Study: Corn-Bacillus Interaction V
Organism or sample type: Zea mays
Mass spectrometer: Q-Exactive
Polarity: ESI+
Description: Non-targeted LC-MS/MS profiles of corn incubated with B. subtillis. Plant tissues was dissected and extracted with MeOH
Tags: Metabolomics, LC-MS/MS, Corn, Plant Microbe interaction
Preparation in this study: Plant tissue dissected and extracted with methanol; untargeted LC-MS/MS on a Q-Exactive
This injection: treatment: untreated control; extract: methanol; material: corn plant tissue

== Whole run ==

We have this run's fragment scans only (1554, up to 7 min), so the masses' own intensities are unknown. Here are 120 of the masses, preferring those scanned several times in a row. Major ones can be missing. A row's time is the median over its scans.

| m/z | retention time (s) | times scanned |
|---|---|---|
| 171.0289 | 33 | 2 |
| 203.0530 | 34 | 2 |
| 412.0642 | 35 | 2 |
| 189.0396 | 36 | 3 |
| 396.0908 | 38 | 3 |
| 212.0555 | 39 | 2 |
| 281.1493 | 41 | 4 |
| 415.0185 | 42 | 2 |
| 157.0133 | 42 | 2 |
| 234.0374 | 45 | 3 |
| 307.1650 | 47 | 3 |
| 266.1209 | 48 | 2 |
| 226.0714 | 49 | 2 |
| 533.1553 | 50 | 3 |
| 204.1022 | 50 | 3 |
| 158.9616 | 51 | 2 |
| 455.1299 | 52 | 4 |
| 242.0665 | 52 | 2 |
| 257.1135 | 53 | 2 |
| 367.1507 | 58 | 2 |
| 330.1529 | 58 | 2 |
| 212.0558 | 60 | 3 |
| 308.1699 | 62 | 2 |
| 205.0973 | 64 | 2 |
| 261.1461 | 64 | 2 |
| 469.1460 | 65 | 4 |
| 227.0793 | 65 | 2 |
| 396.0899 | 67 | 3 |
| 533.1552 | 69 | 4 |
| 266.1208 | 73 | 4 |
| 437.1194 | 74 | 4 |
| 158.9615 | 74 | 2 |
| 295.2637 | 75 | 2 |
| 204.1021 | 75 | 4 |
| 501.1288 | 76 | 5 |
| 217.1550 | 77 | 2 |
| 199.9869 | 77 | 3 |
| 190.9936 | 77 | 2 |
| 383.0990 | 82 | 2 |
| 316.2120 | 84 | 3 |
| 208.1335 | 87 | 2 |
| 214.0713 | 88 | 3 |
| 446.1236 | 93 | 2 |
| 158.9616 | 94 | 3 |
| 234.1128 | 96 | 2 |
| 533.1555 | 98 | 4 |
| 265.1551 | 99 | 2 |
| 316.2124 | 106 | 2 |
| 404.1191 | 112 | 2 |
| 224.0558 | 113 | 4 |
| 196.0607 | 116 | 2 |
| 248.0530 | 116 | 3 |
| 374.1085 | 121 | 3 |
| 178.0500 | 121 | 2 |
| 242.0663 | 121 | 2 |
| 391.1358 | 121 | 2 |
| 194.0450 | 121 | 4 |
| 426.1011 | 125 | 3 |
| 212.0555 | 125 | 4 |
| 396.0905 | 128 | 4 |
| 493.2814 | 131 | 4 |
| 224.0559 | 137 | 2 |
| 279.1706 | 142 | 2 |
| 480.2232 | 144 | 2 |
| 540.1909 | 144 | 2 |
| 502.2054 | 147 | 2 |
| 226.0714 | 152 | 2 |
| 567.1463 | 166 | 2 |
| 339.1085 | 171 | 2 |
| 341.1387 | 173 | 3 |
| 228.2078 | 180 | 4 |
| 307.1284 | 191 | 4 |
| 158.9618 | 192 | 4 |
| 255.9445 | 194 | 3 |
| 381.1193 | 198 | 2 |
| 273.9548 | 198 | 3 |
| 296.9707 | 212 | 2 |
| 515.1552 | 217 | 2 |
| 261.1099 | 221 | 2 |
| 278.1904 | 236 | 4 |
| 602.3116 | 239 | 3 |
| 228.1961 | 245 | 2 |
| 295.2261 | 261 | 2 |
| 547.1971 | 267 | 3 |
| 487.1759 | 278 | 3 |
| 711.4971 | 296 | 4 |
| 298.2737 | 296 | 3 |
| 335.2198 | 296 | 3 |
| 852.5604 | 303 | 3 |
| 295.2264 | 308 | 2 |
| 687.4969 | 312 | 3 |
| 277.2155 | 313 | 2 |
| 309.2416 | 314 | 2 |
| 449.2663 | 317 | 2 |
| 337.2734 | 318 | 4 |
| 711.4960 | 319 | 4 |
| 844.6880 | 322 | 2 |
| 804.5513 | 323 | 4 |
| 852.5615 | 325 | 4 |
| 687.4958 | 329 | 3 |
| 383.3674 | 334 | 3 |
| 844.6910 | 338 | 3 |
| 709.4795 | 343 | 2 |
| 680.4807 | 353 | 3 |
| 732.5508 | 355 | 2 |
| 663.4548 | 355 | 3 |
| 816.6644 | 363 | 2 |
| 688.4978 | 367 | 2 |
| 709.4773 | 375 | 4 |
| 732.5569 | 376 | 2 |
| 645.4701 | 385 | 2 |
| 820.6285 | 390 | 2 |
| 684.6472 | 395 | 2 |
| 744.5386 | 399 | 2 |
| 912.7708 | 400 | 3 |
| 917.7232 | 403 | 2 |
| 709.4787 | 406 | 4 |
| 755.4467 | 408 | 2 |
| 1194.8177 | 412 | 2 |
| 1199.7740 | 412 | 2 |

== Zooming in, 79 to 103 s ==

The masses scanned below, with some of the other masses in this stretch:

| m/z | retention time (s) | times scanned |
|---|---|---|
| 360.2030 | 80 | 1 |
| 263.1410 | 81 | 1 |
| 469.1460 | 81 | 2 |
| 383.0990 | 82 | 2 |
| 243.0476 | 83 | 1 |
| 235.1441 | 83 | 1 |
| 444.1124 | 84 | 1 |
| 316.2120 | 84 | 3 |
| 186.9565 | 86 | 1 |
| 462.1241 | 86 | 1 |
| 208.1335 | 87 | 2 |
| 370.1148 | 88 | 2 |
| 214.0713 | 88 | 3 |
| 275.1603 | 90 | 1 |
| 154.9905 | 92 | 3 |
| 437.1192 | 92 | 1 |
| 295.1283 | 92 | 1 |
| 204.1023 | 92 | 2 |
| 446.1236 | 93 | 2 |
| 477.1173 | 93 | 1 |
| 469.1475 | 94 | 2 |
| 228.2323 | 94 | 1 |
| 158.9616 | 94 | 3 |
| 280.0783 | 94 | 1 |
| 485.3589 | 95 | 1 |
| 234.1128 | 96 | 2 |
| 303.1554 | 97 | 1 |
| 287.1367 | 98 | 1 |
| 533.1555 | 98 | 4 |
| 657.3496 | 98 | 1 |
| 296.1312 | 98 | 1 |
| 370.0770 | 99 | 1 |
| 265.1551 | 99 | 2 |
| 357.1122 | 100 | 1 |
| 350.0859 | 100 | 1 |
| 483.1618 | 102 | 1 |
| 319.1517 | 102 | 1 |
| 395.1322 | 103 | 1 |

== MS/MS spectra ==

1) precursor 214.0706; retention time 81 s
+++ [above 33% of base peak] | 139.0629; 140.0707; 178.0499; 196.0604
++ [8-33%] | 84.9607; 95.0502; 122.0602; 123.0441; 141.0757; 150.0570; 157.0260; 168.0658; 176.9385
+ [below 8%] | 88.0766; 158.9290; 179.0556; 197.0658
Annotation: C9H12NO5+; most likely C9H11NO5 as [M+H]+. No structure assigned. Confidence 0.97.
Peaks: 95.0502: C6H7O+; 122.0602: C7H8NO+ loss of C2H4O4; 123.0441: C7H7O2+ loss of C2H5NO3; 139.0629: C7H9NO2+•; 140.0707: C7H10NO2+ loss of C2H2O3; 168.0658: C8H10NO3+ loss of CH2O2; 178.0499: C9H8NO3+ loss of 2 H2O; 196.0604: C9H10NO4+ loss of H2O

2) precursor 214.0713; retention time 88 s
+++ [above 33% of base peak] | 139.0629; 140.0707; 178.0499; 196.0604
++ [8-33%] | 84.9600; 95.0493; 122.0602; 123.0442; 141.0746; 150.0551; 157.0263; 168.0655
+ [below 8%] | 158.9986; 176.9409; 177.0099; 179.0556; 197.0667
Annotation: C9H12NO5+; most likely C9H11NO5 as [M+H]+. No structure assigned. Confidence 0.97.
Peaks: 95.0493: C6H7O+; 122.0602: C7H8NO+ loss of C2H4O4; 123.0442: C7H7O2+ loss of C2H5NO3; 139.0629: C7H9NO2+•; 140.0707: C7H10NO2+ loss of C2H2O3; 150.0551: C8H8NO2+ loss of CH2O2 + H2O; 168.0655: C8H10NO3+ loss of CH2O2; 178.0499: C9H8NO3+ loss of 2 H2O; 196.0604: C9H10NO4+ loss of H2O

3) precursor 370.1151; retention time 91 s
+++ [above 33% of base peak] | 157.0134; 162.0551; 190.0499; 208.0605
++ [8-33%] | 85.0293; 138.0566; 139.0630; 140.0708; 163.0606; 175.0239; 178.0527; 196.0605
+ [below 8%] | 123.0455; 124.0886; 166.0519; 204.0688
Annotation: C16H20NO9+; most likely C16H19NO9 as [M+H]+. No structure assigned. Confidence 0.75.
Peaks: 85.0293: C4H5O2+; 139.0630: C7H9NO2+•; 140.0708: C7H10NO2+; 157.0134: C6H5O5+; 162.0551: C9H8NO2+; 175.0239: C6H7O6+; 190.0499: C10H8NO3+; 196.0605: C9H10NO4+; 208.0605: C10H10NO4+

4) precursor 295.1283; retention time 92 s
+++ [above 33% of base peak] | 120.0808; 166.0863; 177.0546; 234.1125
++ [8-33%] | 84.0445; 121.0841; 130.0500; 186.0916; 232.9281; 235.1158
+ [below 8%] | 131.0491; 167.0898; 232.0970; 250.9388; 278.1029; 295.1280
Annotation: Tentative: Glutamylphenylalanine (C14H18N2O5, [M+H]+), NC(CCC(=O)NC(Cc1ccccc1)C(=O)O)C(=O)O, or a close isomer. Class: Organic acids and derivatives > Carboxylic acids and derivatives.
Peaks: 84.0445: C4H6NO+; 120.0808: C8H10N+; 130.0500: C5H8NO3+; 131.0491: C9H7O+; 166.0863: C9H12NO2+; 186.0916: C12H12NO+; 232.0970: C13H14NO3+ loss of CH5NO2; 278.1029: C14H16NO5+ loss of NH3; 295.1280: C14H19N2O5+ precursor

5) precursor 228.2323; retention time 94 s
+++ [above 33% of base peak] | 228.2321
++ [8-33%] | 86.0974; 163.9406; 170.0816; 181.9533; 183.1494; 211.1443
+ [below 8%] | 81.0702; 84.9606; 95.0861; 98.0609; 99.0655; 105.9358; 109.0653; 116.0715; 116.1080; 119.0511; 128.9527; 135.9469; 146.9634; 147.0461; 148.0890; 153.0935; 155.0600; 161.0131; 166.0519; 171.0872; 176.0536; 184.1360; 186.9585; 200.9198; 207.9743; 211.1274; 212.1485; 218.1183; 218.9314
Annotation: Tentative composition C14H30NO+. This scan alone may not settle the call.

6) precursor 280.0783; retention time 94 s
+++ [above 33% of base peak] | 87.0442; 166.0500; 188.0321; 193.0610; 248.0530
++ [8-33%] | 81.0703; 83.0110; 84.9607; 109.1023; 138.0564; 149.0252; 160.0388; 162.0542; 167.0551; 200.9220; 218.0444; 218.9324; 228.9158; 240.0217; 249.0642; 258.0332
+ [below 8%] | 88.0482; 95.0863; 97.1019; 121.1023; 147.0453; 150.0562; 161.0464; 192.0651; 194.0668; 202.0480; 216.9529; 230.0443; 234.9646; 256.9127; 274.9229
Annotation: Neutral losses: CH4O to 248.0530. Fragments with one fitting formula: 97.1019 C7H13+, 95.0863 C7H11+, 87.0442 C4H7O2+, 81.0703 C6H9+.

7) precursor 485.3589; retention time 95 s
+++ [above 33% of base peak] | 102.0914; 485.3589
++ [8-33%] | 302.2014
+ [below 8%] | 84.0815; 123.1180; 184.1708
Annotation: Likely CC1(C)CC(OC(=O)CCC(=O)OC2CC(C)(C)N(CCO)C(C)(C)C2)CC(C)(C)N1CCO (C26H48N2O6, [M+H]+). Confidence 0.71. Class: Piperidines.
Peaks: 84.0815: C5H10N+ tetrahydropyridinium (piperidine type); 102.0914: C5H12NO+; 184.1708: C11H22NO+ (piece *C1CC(C)(C)N(CCO)C(C)(C)C1); 485.3589: C26H49N2O6+ precursor
Chance of each structure for C26H48N2O6 [M+H]+: CC1(C)CC(OC(=O)CCC(=O)OC2CC(C)(C)N(CCO)C(C)(C)C2)CC(C)(C)N1CCO: 71%; CCON1C(C)(C)CC(OC(=O)CCC(=O)OC2CC(C)(C)N(OCC)C(C)(C)C2)CC1(C)C: 4%; other: 25%

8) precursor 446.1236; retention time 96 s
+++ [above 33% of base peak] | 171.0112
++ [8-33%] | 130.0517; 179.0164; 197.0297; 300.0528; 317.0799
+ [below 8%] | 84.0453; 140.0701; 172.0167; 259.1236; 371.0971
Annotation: C17H24N3O9S+; most likely C17H23N3O9S as [M+H]+. No structure assigned. Confidence 0.99. Class: Carboxylic acids and derivatives.
Peaks: 84.0453: C4H6NO+; 140.0701: C7H10NO2+; 171.0112: C7H7O3S+; 179.0164: C9H7O2S+; 197.0297: C5H9O8+; 300.0528: C12H14NO6S+; 317.0799: C12H17N2O6S+
Chance of each structure for C17H23N3O9S [M+H]+: COc1cc(O)cc(SCC(NC(=O)CCC(N)C(=O)O)C(=O)NCC(=O)O)c1O: 7%; Cc1c(O)cc(O)c(O)c1SCC(NC(=O)CCC(N)C(=O)O)C(=O)NCC(=O)O (in silico): 4%; Cc1cc(O)c(O)c(O)c1SCC(NC(=O)CCC(N)C(=O)O)C(=O)NCC(=O)O (in silico): 4%; Cc1c(SCC(NC(=O)CCC(N)C(=O)O)C(=O)NCC(=O)O)cc(O)c(O)c1O (in silico): 3%; other: 82%

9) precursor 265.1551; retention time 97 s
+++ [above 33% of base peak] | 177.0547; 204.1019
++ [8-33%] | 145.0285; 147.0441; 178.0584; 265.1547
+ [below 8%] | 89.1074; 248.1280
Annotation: Tentative: Feruloylputrescine (C14H20N2O3, [M+H]+), COc1cc(C=CC(=O)NCCCCN)ccc1O, or a close isomer. Class: Phenylpropanoids and polyketides > Cinnamic acids and derivatives.
Peaks: 89.1074: C4H13N2+; 145.0285: C9H5O2+; 147.0441: C9H7O2+; 177.0547: C10H9O3+ loss of C4H12N2; 248.1280: C14H18NO3+ loss of NH3; 265.1547: C14H21N2O3+ precursor

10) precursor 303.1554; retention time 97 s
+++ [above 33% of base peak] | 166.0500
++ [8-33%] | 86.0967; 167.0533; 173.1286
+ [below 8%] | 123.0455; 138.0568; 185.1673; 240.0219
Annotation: C13H23N2O6+; most likely C13H19NO6 as [M+NH4]+. No structure assigned. This scan alone may not settle the call. Confidence 0.71.
Peaks: 86.0967: C5H12N+; 166.0500: C8H8NO3+; 173.1286: C8H17N2O2+

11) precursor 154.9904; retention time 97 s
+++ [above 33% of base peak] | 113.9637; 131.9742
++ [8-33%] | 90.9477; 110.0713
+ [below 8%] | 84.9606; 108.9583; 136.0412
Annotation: Reads as inorganic or metal-containing ion. Confidence 0.80.

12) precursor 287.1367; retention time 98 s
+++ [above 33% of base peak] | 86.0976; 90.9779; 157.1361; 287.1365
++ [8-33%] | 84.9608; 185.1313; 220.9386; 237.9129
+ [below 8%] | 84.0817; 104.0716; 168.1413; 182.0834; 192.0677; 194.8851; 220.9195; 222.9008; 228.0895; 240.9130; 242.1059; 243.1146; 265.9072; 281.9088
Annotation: Appears at about the same time as scan 9, and the two masses fit one molecule, C14H20N2O3, as [M+H]+ there and [M+Na]+ here. So this ion is probably C14H20N2NaO3+.

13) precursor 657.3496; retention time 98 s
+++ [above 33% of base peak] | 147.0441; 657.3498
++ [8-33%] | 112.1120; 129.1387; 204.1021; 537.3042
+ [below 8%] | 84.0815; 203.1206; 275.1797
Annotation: Tentative composition C34H49N4O9+. Confidence 0.74.
Peaks: 84.0815: C5H10N+; 112.1120: C7H14N+; 129.1387: C7H17N2+; 147.0441: C9H7O2+; 204.1021: C12H14NO2+; 275.1797: C21H23+; 657.3498: C34H49N4O9+ precursor
Chance of each structure for C34H48N4O9 [M+H]+: O=C1CC(c2ccc(O)cc2)NCCCNCCCCN(C(=O)C=Cc2ccc(OC3OC(CO)C(O)C(O)C3O)cc2)CCCN1 (in silico): 11%; O=C1CC(c2ccc(OC3OC(CO)C(O)C(O)C3O)cc2)NCCCNCCCCN(C(=O)C=Cc2ccc(O)cc2)CCCN1 (in silico): 3%; other: 86%

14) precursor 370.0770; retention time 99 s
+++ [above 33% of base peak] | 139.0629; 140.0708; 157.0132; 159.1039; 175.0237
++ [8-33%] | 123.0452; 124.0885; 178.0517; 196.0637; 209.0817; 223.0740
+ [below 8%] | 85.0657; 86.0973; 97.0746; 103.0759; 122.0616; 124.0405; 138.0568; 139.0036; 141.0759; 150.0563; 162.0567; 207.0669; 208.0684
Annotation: C15H16NO10+; most likely C15H15NO10 as [M+H]+. No structure assigned. Confidence 0.87.
Peaks: 85.0657: C5H9O+; 103.0759: C5H11O2+; 139.0629: C7H9NO2+•; 140.0708: C7H10NO2+; 157.0132: C6H5O5+; 159.1039: C11H13N+•; 175.0237: C6H7O6+; 209.0817: C11H13O4+

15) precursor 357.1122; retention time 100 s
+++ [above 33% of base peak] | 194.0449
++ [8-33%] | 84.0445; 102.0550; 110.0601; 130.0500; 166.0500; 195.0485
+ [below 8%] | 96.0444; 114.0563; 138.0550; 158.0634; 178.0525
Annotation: Ranked ion formulas (unconfirmed): C15H21N2O6S+, score 0.19. Fragments with one fitting formula: 130.0500 C5H8NO3+, 102.0550 C4H8NO2+, 84.0445 C4H6NO+.

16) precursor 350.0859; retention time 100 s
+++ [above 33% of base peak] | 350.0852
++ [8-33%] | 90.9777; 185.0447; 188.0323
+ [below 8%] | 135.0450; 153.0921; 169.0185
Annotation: Tentative composition C14H17NNaO8+. Confidence 0.67.
Peaks: 135.0450: C8H7O2+; 153.0921: C9H13O2+; 185.0447: C8H9O5+; 188.0323: C8H7NNaO3+; 350.0852: C14H17NNaO8+ precursor

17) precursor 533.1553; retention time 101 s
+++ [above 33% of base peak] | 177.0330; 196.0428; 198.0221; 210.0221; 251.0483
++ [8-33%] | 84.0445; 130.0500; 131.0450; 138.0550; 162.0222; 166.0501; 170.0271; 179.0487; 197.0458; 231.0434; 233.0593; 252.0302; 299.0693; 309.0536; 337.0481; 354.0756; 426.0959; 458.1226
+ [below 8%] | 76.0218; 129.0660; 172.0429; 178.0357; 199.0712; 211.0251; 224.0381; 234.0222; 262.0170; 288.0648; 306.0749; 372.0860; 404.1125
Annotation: C20H29N4O11S+; most likely C20H28N4O11S as [M+H]+. No structure assigned. Confidence 0.81. Class: Carboxylic acids and derivatives.
Peaks: 76.0218: C2H6NS+; 84.0445: C4H6NO+; 129.0660: C5H9N2O2+; 130.0500: C5H8NO3+; 131.0450: C4H7N2O3+; 138.0550: C7H8NO2+; 162.0222: C5H8NO3S+; 166.0501: C8H8NO3+; 170.0271: C7H8NO2S+; 172.0429: C7H10NO2S+; 196.0428: C9H10NO2S+; 198.0221: C8H8NO3S+; 199.0712: C8H11N2O4+; 210.0221: C9H8NO3S+; 224.0381: C10H10NO3S+; 234.0222: C11H8NO3S+; 299.0693: C12H15N2O5S+; 309.0536: C13H13N2O5S+; 337.0481: C14H13N2O6S+; 354.0756: C14H16N3O6S+; 372.0860: C14H18N3O7S+; 404.1125: C15H22N3O8S+; 426.0959: C17H20N3O8S+; 458.1226: C18H24N3O9S+ loss of C2H5NO2

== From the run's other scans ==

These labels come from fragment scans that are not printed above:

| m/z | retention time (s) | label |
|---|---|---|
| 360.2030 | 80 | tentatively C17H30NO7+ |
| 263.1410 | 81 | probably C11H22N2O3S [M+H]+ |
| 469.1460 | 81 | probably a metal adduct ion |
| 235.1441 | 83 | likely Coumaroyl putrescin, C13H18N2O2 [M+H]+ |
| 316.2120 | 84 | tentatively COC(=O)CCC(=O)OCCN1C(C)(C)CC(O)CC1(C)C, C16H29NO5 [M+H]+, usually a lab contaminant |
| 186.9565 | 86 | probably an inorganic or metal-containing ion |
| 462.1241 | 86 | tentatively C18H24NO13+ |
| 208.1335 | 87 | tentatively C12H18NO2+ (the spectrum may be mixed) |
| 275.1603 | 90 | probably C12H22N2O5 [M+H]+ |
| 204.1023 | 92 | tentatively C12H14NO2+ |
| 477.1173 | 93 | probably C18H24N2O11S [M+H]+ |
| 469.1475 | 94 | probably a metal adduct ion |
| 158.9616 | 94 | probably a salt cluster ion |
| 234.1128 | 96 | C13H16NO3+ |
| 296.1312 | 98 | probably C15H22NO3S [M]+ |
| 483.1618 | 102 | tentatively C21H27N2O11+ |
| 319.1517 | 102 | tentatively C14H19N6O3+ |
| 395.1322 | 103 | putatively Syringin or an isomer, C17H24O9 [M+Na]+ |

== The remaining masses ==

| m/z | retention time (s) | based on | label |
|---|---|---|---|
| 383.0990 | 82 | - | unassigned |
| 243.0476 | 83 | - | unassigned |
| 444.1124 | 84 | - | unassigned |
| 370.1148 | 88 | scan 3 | probably C16H19NO9 [M+H]+ |
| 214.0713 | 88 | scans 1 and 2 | probably C9H11NO5 [M+H]+ |
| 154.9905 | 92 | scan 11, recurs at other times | probably an inorganic or metal-containing ion (perhaps background, or a peak's tail) |
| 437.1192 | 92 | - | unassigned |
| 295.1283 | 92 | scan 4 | tentatively Glutamylphenylalanine or an isomer, C14H18N2O5 [M+H]+ |
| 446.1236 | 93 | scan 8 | probably C17H23N3O9S [M+H]+ |
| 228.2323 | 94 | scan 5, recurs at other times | tentatively C14H30NO+ (perhaps background, or a peak's tail) |
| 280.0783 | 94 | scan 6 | unassigned |
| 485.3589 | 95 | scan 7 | likely CC1(C)CC(OC(=O)CCC(=O)OC2CC(C)(C)N(CCO)C(C)(C)C2)CC(C)(C)N1CCO, C26H48N2O6 [M+H]+, usually a lab contaminant |
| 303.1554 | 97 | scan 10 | probably C13H19NO6 [M+NH4]+ |
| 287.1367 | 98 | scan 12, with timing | probably [M+Na]+ of the molecule that gives 265.1551 (tentatively Feruloylputrescine or an isomer) |
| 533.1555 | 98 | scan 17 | probably C20H28N4O11S [M+H]+ |
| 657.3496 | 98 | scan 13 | tentatively C34H49N4O9+ |
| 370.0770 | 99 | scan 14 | probably C15H15NO10 [M+H]+ |
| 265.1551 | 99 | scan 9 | tentatively Feruloylputrescine or an isomer, C14H20N2O3 [M+H]+ |
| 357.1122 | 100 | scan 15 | unassigned |
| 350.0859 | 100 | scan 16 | tentatively C14H17NNaO8+ |

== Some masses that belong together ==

- At 99 s, 2 masses probably come from one molecule, tentatively Feruloylputrescine or an isomer (C14H20N2O3): 265.1551 [M+H]+ and 287.1367 [M+Na]+.